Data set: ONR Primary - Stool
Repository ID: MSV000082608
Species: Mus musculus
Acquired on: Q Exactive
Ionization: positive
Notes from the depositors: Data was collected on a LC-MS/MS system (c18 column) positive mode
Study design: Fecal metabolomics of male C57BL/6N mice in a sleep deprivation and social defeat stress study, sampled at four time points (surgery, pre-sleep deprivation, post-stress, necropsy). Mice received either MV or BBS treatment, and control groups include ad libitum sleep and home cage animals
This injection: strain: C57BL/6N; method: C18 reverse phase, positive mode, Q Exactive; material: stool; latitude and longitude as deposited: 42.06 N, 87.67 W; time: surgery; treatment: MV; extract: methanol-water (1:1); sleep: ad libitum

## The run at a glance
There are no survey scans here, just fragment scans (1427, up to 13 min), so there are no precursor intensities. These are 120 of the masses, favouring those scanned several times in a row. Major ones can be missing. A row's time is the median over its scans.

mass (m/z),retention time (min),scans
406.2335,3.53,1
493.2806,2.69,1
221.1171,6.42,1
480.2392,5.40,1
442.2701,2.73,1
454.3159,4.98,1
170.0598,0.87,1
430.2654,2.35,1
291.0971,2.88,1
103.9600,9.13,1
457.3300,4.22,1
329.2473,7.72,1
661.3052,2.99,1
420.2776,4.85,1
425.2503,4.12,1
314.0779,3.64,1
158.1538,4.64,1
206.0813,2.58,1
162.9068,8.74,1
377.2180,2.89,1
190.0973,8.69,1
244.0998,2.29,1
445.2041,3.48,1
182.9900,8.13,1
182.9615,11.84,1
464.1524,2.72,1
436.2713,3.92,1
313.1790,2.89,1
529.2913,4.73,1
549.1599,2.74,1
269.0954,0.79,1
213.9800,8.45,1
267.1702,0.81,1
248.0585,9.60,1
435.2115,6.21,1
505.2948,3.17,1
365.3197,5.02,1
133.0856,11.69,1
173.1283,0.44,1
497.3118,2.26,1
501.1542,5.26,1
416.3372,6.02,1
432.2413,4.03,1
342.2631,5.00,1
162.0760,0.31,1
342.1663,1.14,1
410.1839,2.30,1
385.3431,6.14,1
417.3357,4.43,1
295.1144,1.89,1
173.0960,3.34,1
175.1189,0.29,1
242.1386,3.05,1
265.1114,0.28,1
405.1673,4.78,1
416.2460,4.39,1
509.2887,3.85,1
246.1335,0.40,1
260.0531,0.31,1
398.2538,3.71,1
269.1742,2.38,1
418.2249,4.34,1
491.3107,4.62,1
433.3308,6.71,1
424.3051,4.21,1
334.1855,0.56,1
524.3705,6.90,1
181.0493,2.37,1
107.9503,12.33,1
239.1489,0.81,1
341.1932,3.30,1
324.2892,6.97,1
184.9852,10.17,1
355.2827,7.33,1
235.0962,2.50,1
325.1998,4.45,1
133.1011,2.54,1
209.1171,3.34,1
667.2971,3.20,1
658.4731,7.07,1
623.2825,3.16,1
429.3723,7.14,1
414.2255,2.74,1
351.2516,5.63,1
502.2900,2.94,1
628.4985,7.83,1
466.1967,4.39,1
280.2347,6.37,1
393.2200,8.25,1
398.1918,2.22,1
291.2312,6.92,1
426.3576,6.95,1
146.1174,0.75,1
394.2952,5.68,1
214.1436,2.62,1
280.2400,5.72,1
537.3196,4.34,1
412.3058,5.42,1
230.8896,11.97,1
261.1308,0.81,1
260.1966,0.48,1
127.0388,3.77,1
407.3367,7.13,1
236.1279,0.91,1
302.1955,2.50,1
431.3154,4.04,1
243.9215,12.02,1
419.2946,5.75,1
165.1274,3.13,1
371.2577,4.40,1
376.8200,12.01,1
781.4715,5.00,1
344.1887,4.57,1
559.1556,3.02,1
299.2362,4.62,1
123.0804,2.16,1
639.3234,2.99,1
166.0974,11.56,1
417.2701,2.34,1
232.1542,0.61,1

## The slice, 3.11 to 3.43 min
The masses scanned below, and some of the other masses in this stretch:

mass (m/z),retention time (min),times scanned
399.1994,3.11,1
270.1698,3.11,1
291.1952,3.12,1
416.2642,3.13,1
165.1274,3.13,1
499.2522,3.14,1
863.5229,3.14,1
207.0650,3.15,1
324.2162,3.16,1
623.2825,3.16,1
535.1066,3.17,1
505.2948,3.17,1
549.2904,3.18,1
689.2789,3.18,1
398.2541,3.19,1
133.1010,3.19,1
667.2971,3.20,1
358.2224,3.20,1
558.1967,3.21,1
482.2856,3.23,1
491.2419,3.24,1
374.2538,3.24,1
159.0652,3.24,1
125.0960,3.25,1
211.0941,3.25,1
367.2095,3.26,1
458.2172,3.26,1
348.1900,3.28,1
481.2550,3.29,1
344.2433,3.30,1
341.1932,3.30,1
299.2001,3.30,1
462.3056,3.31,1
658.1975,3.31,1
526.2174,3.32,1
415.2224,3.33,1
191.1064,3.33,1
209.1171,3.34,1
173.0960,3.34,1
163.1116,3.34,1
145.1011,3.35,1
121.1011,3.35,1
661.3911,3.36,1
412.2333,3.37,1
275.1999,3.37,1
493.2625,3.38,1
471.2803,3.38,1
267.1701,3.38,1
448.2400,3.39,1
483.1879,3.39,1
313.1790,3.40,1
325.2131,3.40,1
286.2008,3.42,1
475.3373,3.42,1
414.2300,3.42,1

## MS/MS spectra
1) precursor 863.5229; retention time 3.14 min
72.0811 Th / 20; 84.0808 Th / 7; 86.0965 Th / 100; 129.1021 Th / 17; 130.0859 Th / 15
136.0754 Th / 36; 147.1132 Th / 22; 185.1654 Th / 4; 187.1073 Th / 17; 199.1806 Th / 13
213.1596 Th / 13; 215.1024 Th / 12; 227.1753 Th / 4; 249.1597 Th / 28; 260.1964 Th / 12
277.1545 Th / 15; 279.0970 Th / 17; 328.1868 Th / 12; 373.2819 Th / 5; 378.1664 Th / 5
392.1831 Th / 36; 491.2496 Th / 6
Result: Low-mass fragments fit 147.1132 C6H15N2O2+, 136.0754 C8H10NO+, 129.1021 C6H13N2O+, 86.0965 C5H12N+, 84.0808 C5H10N+, 72.0811 C4H10N+.

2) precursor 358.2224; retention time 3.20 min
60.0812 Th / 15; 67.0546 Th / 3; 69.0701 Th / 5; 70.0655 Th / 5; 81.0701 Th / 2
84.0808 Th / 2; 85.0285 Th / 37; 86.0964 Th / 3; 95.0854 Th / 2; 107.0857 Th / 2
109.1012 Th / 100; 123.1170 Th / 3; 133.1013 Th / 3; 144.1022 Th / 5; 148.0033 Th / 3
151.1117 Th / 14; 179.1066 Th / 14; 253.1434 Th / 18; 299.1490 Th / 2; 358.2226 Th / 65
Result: Ion formula probably C18H32NO6+. The call may need more than this one scan.
Fragment ions: m/z 69.0701 C5H9+; m/z 85.0285 C4H5O2+; m/z 109.1012 C8H13+; m/z 151.1117 C10H15O+; m/z 179.1066 C11H15O2+; m/z 253.1434 C14H21O4+; m/z 358.2226 precursor

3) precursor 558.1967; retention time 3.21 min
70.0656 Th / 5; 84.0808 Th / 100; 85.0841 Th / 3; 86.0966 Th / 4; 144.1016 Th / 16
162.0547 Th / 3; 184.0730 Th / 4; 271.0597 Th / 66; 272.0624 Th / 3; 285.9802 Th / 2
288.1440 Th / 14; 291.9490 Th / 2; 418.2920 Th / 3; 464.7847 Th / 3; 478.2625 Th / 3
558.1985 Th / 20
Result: Ranked ion formulas (unconfirmed): C28H32NO11+, score 0.77. Under C28H32NO11+: peaks explained: 288.1440 C13H22NO6+, 271.0597 C15H11O5+, 144.1016 C7H14NO2+, 86.0966 C5H12N+, 84.0808 C5H10N+, 70.0656 C4H8N+.

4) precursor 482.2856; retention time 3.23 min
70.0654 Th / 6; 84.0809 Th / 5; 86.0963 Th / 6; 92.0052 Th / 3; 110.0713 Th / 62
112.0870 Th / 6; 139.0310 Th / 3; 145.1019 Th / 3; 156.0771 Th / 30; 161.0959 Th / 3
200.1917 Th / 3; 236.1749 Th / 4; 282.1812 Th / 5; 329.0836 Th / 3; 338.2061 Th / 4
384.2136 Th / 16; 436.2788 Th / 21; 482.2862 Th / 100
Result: Likely formula C24H39N3O7 ([M+H]+, ion C24H40N3O7+). A better scan would help confirm this.
Fragment ions: m/z 70.0654 C4H8N+; m/z 84.0809 C5H10N+; m/z 86.0963 C5H12N+; m/z 110.0713 C5H8N3+; m/z 112.0870 C5H10N3+; m/z 145.1019 C11H13+; m/z 156.0771 C6H10N3O2+; m/z 161.0959 C11H13O+; m/z 236.1749 C13H22N3O+; m/z 282.1812 C14H24N3O3+; m/z 338.2061 C17H28N3O4+; m/z 384.2136 C18H30N3O6+ loss of C6H10O; m/z 436.2788 C23H38N3O5+ loss of CH2O2; m/z 482.2862 precursor

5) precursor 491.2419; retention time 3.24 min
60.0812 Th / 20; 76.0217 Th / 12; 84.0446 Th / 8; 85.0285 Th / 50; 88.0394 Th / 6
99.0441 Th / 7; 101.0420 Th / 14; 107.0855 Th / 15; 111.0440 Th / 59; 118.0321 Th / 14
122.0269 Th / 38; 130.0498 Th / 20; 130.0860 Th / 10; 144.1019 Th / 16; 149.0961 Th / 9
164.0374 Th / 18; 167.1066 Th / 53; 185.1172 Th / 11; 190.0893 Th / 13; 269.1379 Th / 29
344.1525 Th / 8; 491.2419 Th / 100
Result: Ion formula probably C22H39N2O8S+.
Fragment ions: m/z 60.0812 C3H10N+; m/z 76.0217 C2H6NS+; m/z 84.0446 C4H6NO+; m/z 85.0285 C4H5O2+; m/z 88.0394 C3H6NO2+; m/z 99.0441 C5H7O2+; m/z 101.0420 C5H9S+; m/z 107.0855 C8H11+; m/z 111.0440 C6H7O2+; m/z 118.0321 C4H8NOS+; m/z 122.0269 C3H8NO2S+; m/z 130.0498 C5H8NO3+; m/z 130.0860 C6H12NO2+; m/z 144.1019 C7H14NO2+; m/z 149.0961 C10H13O+; m/z 164.0374 C5H10NO3S+; m/z 167.1066 C10H15O2+; m/z 185.1172 C10H17O3+; m/z 190.0893 C8H16NO2S+; m/z 269.1379 C14H21O5+; m/z 344.1525 C16H26NO5S+; m/z 491.2419 precursor

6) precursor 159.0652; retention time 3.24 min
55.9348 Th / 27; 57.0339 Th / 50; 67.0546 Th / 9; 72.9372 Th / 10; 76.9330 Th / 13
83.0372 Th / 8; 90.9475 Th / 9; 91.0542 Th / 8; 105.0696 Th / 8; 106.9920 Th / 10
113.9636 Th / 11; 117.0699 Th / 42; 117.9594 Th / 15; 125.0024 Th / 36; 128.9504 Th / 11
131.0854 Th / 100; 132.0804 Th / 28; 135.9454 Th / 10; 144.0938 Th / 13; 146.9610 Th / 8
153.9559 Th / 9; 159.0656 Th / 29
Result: Ion formula probably C7H11O4+. A better scan would help confirm this.

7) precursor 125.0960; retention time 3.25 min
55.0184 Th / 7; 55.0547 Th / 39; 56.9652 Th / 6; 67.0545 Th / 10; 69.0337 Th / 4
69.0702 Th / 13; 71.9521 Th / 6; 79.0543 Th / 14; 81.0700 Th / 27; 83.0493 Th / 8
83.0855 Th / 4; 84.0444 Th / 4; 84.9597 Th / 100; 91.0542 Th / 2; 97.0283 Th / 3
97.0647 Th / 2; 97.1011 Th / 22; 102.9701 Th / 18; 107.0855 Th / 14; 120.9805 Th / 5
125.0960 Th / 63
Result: Ion formula C8H13O+; adduct and structure open.
Fragment ions: m/z 55.0184 C3H3O+ loss of C5H10; m/z 55.0547 C4H7+ loss of C4H6O; m/z 67.0545 C5H7+ loss of C3H6O; m/z 69.0702 C5H9+ loss of C3H4O; m/z 79.0543 C6H7+ loss of C2H6O; m/z 81.0700 C6H9+ loss of C2H4O; m/z 83.0493 C5H7O+ loss of C3H6; m/z 83.0855 C6H11+ loss of C2H2O; m/z 97.1011 C7H13+ loss of CO; m/z 107.0855 C8H11+ loss of H2O; m/z 125.0960 precursor

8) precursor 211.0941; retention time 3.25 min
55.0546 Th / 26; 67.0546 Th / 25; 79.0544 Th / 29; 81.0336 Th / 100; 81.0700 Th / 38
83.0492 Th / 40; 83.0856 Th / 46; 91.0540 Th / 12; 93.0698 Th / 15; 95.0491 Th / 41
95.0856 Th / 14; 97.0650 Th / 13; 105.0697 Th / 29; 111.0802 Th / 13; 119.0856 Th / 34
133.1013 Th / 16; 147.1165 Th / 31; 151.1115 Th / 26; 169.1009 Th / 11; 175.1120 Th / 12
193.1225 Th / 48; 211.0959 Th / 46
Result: Ion formula probably C9H16NaO4+.
Fragment ions: m/z 55.0546 C4H7+; m/z 67.0546 C5H7+; m/z 79.0544 C6H7+; m/z 81.0336 C5H5O+; m/z 81.0700 C6H9+; m/z 83.0492 C5H7O+; m/z 83.0856 C6H11+; m/z 91.0540 C7H7+; m/z 93.0698 C7H9+; m/z 95.0491 C6H7O+; m/z 95.0856 C7H11+; m/z 97.0650 C6H9O+; m/z 105.0697 C8H9+; m/z 111.0802 C7H11O+; m/z 119.0856 C9H11+; m/z 211.0959 precursor
Possible structures for C9H16O4 [M+Na]+ (probability): Azelaic acid, O=C(O)CCCCCCCC(=O)O (0.26); Suberic acid monomethyl ester, COC(=O)CCCCCCC(=O)O (0.04); other (0.70)

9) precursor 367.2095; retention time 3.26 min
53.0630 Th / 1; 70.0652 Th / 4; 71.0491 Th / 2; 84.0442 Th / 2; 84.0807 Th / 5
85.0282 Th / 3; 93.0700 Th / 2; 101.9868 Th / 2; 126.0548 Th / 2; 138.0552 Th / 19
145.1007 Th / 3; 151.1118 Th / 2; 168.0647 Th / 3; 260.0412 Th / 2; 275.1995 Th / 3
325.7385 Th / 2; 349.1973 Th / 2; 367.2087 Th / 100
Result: Low-mass fragments fit 151.1118 C10H15O+, 145.1007 C11H13+, 138.0552 C7H8NO2+, 126.0548 C6H8NO2+, 93.0700 C7H9+, 85.0282 C4H5O2+, 84.0807 C5H10N+, 84.0442 C4H6NO+, 71.0491 C4H7O+, 70.0652 C4H8N+.

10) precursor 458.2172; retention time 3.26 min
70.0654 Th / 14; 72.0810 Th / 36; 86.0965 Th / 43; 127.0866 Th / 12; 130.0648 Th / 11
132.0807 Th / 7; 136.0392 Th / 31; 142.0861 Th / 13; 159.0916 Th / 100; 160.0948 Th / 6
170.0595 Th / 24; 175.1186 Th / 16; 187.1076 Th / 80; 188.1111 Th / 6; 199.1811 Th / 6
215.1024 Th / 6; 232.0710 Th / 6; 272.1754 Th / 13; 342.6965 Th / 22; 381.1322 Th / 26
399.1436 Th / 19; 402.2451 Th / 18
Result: Mass differences fit C3H9N to 399.1436. Low-mass fragments fit 159.0916 C10H11N2+, 142.0861 C7H12NO2+, 132.0807 C9H10N+, 130.0648 C9H8N+, 127.0866 C6H11N2O+, 86.0965 C5H12N+, 72.0810 C4H10N+, 70.0654 C4H8N+.

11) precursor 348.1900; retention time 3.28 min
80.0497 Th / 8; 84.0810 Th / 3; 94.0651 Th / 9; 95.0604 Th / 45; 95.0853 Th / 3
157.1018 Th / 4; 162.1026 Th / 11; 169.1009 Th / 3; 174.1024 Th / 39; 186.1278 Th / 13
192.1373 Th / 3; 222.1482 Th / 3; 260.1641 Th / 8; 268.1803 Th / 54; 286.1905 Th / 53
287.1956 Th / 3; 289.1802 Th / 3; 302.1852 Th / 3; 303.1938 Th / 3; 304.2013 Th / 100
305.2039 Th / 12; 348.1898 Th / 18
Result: Ranked ion formulas (unconfirmed): C18H26N3O4+, score 0.22. Mass differences fit CO2 to 304.2013. Low-mass fragments fit 174.1024 C10H12N3+, 162.1026 C9H12N3+, 95.0604 C5H7N2+, 94.0651 C6H8N+, 80.0497 C5H6N+.

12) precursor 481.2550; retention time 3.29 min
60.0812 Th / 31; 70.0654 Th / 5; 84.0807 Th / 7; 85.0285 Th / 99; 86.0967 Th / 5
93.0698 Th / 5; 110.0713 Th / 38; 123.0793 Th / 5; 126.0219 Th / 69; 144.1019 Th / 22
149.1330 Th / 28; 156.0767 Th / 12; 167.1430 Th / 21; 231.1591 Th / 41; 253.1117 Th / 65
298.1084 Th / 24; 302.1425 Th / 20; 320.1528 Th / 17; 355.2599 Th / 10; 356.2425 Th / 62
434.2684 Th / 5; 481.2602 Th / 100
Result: Likely formula C21H40N2O8S ([M+H]+, ion C21H41N2O8S+).
Fragment ions: m/z 60.0812 C3H10N+; m/z 70.0654 C4H8N+; m/z 84.0807 C5H10N+; m/z 85.0285 C4H5O2+; m/z 86.0967 C5H12N+; m/z 93.0698 C7H9+; m/z 126.0219 C2H8NO3S+; m/z 144.1019 C7H14NO2+; m/z 149.1330 C11H17+; m/z 167.1430 C11H19O+; m/z 231.1591 C12H23O4+; m/z 302.1425 C14H24NO4S+; m/z 320.1528 C14H26NO5S+; m/z 355.2599 C19H35N2O4+; m/z 356.2425 C19H34NO5+; m/z 481.2602 precursor
Possible structures for C21H40N2O8S [M+H]+ (probability): C[N+](C)(C)CC(CC(=O)[O-])OC(=O)CCCCCCCCCCC(=O)NCCS(=O)(=O)O (in silico) (0.22); other (0.78)

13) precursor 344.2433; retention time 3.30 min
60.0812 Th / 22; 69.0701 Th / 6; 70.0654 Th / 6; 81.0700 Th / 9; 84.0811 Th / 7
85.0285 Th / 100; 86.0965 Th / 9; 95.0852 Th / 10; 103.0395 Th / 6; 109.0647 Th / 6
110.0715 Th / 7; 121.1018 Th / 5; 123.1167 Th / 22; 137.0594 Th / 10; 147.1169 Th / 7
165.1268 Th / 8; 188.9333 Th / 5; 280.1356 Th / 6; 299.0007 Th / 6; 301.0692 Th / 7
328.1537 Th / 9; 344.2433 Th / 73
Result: Lipid: CAR 11:1;O (C18H33NO5, [M+H]+).
Fragment ions: m/z 60.0812 C3H10N+; m/z 69.0701 C5H9+; m/z 70.0654 C4H8N+; m/z 81.0700 C6H9+; m/z 84.0811 C5H10N+; m/z 85.0285 C4H5O2+; m/z 86.0965 C5H12N+; m/z 95.0852 C7H11+; m/z 103.0395 C4H7O3+; m/z 109.0647 C7H9O+; m/z 121.1018 C9H13+; m/z 123.1167 C9H15+; m/z 137.0594 C8H9O2+; m/z 147.1169 C11H15+; m/z 165.1268 C11H17O+; m/z 344.2433 precursor

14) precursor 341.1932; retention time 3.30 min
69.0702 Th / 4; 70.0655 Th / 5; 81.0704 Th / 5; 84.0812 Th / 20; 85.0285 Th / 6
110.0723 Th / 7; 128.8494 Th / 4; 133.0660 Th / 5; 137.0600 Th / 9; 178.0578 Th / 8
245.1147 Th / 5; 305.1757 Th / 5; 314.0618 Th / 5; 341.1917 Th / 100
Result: Low-mass fragments fit 137.0600 C8H9O2+, 85.0285 C4H5O2+, 84.0812 C5H10N+, 81.0704 C6H9+, 70.0655 C4H8N+, 69.0702 C5H9+.

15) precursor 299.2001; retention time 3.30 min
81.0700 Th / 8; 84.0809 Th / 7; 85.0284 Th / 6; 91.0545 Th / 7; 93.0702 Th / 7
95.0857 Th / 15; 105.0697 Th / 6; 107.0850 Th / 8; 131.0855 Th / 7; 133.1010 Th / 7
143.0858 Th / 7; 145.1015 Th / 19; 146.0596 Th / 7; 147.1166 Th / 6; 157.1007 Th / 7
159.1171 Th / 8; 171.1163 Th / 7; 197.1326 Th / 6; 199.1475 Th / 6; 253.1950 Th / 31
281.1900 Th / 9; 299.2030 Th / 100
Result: Mass differences fit H2O to 281.1900, CH2O2 to 253.1950. Low-mass fragments fit 171.1163 C13H15+, 159.1171 C12H15+, 157.1007 C12H13+, 147.1166 C11H15+, 145.1015 C11H13+, 143.0858 C11H11+, 133.1010 C10H13+, 131.0855 C10H11+, 107.0850 C8H11+, 105.0697 C8H9+, 95.0857 C7H11+, 93.0702 C7H9+, 91.0545 C7H7+, 85.0284 C4H5O2+, 84.0809 C5H10N+, 81.0700 C6H9+.

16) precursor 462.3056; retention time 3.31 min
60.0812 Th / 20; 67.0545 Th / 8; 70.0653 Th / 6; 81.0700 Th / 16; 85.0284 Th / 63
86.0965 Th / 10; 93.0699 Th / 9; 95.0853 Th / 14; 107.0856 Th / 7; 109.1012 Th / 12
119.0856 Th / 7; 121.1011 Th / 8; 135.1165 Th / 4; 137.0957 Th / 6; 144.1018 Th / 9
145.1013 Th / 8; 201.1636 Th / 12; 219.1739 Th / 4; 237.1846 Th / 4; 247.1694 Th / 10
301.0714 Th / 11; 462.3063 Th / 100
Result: Likely formula C23H43NO8 ([M+H]+, ion C23H44NO8+).
Fragment ions: m/z 60.0812 C3H10N+; m/z 67.0545 C5H7+; m/z 70.0653 C4H8N+; m/z 81.0700 C6H9+; m/z 85.0284 C4H5O2+; m/z 86.0965 C5H12N+; m/z 93.0699 C7H9+; m/z 95.0853 C7H11+; m/z 107.0856 C8H11+; m/z 109.1012 C8H13+; m/z 119.0856 C9H11+; m/z 121.1011 C9H13+; m/z 135.1165 C10H15+; m/z 137.0957 C9H13O+; m/z 144.1018 C7H14NO2+; m/z 145.1013 C11H13+; m/z 201.1636 C15H21+; m/z 219.1739 C15H23O+; m/z 237.1846 C15H25O2+; m/z 247.1694 C16H23O2+; m/z 462.3063 precursor

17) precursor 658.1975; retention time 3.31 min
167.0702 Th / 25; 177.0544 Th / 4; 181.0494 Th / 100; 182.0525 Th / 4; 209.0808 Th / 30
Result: Ion formula probably C28H36NO17+.
Fragment ions: m/z 167.0702 C9H11O3+; m/z 181.0494 C9H9O4+; m/z 209.0808 C11H13O4+

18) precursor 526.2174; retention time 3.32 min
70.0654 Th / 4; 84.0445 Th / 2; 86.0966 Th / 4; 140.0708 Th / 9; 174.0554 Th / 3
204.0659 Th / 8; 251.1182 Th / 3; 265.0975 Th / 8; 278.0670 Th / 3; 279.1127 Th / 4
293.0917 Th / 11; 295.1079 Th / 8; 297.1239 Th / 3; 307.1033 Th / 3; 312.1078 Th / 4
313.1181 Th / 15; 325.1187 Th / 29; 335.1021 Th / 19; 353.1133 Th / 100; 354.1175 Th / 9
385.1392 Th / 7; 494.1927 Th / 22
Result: Ion formula probably C27H32N3O8+.
Fragment ions: m/z 70.0654 C4H8N+; m/z 140.0708 C7H10NO2+; m/z 204.0659 C11H10NO3+; m/z 265.0975 C16H13N2O2+; m/z 279.1127 C17H15N2O2+; m/z 293.0917 C17H13N2O3+; m/z 295.1079 C17H15N2O3+; m/z 313.1181 C17H17N2O4+; m/z 325.1187 C18H17N2O4+; m/z 335.1021 C19H15N2O4+; m/z 353.1133 C19H17N2O5+; m/z 385.1392 C20H21N2O6+; m/z 494.1927 C26H28N3O7+ loss of CH4O

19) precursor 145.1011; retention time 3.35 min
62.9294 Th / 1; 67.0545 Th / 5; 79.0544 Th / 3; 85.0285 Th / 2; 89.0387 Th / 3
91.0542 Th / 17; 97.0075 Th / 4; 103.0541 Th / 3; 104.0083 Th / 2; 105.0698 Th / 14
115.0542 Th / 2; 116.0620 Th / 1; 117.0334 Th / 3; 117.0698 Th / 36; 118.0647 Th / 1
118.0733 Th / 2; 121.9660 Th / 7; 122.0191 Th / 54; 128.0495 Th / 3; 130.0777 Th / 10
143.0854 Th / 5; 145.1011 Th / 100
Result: Ion formula C11H13+; adduct and structure open.
Fragment ions: m/z 67.0545 C5H7+ loss of C6H6; m/z 79.0544 C6H7+ loss of C5H6; m/z 89.0387 C7H5+ loss of C4H8; m/z 91.0542 C7H7+ loss of C4H6; m/z 103.0541 C8H7+ loss of C3H6; m/z 105.0698 C8H9+ loss of C3H4; m/z 117.0698 C9H9+ loss of C2H4; m/z 130.0777 C10H10+•; m/z 145.1011 precursor
Possible structures for C11H14O [M+H-H2O]+ (probability): 4-methyl-1,2,3,4-tetrahydronaphthalen-1-ol, CC1CCC(O)c2ccccc21 (0.04); 1-methyl-3,4-dihydro-2H-naphthalen-1-ol, CC1(O)CCCc2ccccc21 (0.04); 2,2-dimethyl-1,3-dihydroinden-1-ol, CC1(C)Cc2ccccc2C1O (0.03); other (0.89)

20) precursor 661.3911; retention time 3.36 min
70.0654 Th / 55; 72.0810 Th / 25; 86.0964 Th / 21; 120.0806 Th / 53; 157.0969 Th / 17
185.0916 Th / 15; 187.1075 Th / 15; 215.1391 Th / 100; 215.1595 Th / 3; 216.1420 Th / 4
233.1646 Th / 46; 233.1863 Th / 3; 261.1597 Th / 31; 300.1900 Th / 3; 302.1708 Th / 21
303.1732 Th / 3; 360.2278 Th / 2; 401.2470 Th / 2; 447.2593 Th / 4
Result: Likely formula C33H52N6O8 ([M+H]+, ion C33H53N6O8+).
Fragment ions: m/z 70.0654 C4H8N+; m/z 72.0810 C4H10N+; m/z 86.0964 C5H12N+; m/z 120.0806 C8H10N+; m/z 157.0969 C7H13N2O2+; m/z 185.0916 C8H13N2O3+; m/z 187.1075 C8H15N2O3+; m/z 215.1391 C10H19N2O3+; m/z 233.1646 C14H21N2O+; m/z 261.1597 C15H21N2O2+; m/z 302.1708 C13H24N3O5+
Possible structures for C33H52N6O8 [M+H]+ (probability): CC(C)CC(NC(=O)C(N)Cc1ccccc1)C(=O)NC(C(=O)NC(CO)C(=O)N1CCCC1C(=O)NC(C(=O)O)C(C)C)C(C)C (in silico) (0.14); other (0.86)

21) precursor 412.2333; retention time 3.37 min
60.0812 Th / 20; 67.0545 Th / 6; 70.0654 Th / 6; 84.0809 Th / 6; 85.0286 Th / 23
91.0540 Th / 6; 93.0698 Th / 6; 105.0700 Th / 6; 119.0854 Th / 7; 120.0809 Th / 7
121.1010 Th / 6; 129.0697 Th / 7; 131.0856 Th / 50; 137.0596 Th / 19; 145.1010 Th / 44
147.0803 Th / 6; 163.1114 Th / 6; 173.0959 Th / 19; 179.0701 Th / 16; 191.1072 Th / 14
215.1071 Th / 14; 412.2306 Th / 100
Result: Likely formula C21H33NO7 ([M+H]+, ion C21H34NO7+).
Fragment ions: m/z 60.0812 C3H10N+; m/z 67.0545 C5H7+; m/z 70.0654 C4H8N+; m/z 84.0809 C5H10N+; m/z 85.0286 C4H5O2+; m/z 91.0540 C7H7+; m/z 93.0698 C7H9+; m/z 105.0700 C8H9+; m/z 119.0854 C9H11+; m/z 120.0809 C8H10N+; m/z 121.1010 C9H13+; m/z 129.0697 C10H9+; m/z 131.0856 C10H11+; m/z 137.0596 C8H9O2+; m/z 145.1010 C11H13+; m/z 147.0803 C10H11O+; m/z 163.1114 C11H15O+; m/z 173.0959 C12H13O+; m/z 179.0701 C10H11O3+; m/z 191.1072 C12H15O2+; m/z 215.1071 C14H15O2+; m/z 412.2306 precursor

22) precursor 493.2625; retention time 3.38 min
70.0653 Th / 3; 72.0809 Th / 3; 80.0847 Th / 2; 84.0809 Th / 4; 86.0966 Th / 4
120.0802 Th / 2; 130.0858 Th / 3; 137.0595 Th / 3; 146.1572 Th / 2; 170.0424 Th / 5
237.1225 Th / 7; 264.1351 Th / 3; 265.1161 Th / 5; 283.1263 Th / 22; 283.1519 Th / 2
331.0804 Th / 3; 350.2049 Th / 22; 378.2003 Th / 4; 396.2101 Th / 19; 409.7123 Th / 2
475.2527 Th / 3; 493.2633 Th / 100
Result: Likely formula C22H38N4O7 ([M+Na]+, ion C22H38N4NaO7+).
Fragment ions: m/z 70.0653 C4H8N+; m/z 72.0809 C4H10N+; m/z 84.0809 C5H10N+; m/z 86.0966 C5H12N+; m/z 120.0802 C8H10N+; m/z 130.0858 C6H12NO2+; m/z 137.0595 C8H9O2+; m/z 170.0424 C5H9NNaO4+; m/z 237.1225 C12H17N2O3+; m/z 265.1161 C11H18N2NaO4+; m/z 283.1263 C11H20N2NaO5+; m/z 350.2049 C16H29N3NaO4+; m/z 396.2101 C17H31N3NaO6+ loss of C5H7NO; m/z 475.2527 C22H36N4NaO6+ loss of H2O; m/z 493.2633 precursor

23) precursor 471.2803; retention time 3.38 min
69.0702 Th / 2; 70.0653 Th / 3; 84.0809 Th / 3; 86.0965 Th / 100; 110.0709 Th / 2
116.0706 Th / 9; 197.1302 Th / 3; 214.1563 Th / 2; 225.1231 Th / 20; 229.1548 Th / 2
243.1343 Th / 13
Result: Comes out with scan 22, and together they fit one molecule, C22H38N4O7, as [M+Na]+ there and [M+H]+ here. That would make the ion C22H39N4O7+.
Fragment ions: m/z 86.0965 C5H12N+; m/z 116.0706 C5H10NO2+; m/z 225.1231 C11H17N2O3+; m/z 243.1343 C11H19N2O4+

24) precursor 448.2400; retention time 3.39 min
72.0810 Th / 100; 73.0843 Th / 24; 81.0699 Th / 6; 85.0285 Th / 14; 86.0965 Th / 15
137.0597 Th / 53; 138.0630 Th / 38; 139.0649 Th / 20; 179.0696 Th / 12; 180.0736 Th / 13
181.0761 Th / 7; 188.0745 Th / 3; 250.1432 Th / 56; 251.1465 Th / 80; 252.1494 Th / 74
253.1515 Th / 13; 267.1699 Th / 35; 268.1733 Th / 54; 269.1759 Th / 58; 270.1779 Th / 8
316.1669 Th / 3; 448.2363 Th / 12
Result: Low-mass fragments fit 86.0965 C5H12N+, 85.0285 C4H5O2+, 81.0699 C6H9+, 72.0810 C4H10N+.

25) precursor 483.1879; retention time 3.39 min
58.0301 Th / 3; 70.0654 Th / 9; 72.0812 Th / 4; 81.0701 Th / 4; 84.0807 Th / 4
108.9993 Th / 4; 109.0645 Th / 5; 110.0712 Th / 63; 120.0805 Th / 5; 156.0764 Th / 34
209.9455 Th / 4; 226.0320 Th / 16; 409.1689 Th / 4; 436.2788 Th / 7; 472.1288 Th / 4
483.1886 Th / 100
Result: Ion formula probably C24H32KN2O6+. This ion alone may not settle the call.

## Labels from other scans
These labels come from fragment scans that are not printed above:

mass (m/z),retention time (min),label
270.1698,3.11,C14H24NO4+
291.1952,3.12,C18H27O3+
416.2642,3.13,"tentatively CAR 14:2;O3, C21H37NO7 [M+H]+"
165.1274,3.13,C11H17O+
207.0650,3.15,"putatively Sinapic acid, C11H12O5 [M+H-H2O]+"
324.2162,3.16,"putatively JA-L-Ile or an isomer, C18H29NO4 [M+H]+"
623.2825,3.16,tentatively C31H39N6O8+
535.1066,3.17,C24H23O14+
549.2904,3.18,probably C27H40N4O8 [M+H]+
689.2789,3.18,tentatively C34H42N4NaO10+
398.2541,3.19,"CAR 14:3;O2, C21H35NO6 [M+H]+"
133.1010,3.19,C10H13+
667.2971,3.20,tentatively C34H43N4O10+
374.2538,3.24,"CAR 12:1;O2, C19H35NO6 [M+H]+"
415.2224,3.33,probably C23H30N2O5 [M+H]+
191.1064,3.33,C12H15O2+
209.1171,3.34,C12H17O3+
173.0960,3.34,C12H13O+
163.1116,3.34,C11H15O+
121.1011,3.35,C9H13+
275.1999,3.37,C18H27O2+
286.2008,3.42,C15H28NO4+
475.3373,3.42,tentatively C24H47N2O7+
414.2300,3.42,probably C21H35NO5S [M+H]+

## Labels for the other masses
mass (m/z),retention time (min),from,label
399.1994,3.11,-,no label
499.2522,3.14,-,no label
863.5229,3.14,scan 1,no label
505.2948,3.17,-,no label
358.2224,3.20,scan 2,tentatively C18H32NO6+
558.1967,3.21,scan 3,no label
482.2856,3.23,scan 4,probably C24H39N3O7 [M+H]+
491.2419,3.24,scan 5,tentatively C22H39N2O8S+
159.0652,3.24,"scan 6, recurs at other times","tentatively C7H11O4+ (perhaps background, or a peak's tail)"
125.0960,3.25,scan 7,C8H13O+
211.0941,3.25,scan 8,tentatively C9H16NaO4+
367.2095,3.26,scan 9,no label
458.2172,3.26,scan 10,no label
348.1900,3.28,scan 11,no label
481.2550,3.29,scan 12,probably C21H40N2O8S [M+H]+
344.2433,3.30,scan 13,"CAR 11:1;O, C18H33NO5 [M+H]+"
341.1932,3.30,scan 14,no label
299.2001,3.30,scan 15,no label
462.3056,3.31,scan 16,probably C23H43NO8 [M+H]+
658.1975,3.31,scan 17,tentatively C28H36NO17+
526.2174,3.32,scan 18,tentatively C27H32N3O8+
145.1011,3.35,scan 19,C11H13+
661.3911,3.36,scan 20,probably C33H52N6O8 [M+H]+
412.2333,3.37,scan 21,probably C21H33NO7 [M+H]+
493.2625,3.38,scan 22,probably C22H38N4O7 [M+Na]+
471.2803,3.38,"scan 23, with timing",probably [M+H]+ of the molecule that gives 493.2625 (C22H38N4O7)
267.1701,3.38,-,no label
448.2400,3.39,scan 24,no label
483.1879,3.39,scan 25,tentatively C24H32KN2O6+
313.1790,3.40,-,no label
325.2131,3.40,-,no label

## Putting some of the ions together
- At 3.38 min, 2 masses probably come from one molecule, C22H38N4O7: 493.2625 [M+Na]+ and 471.2803 [M+H]+.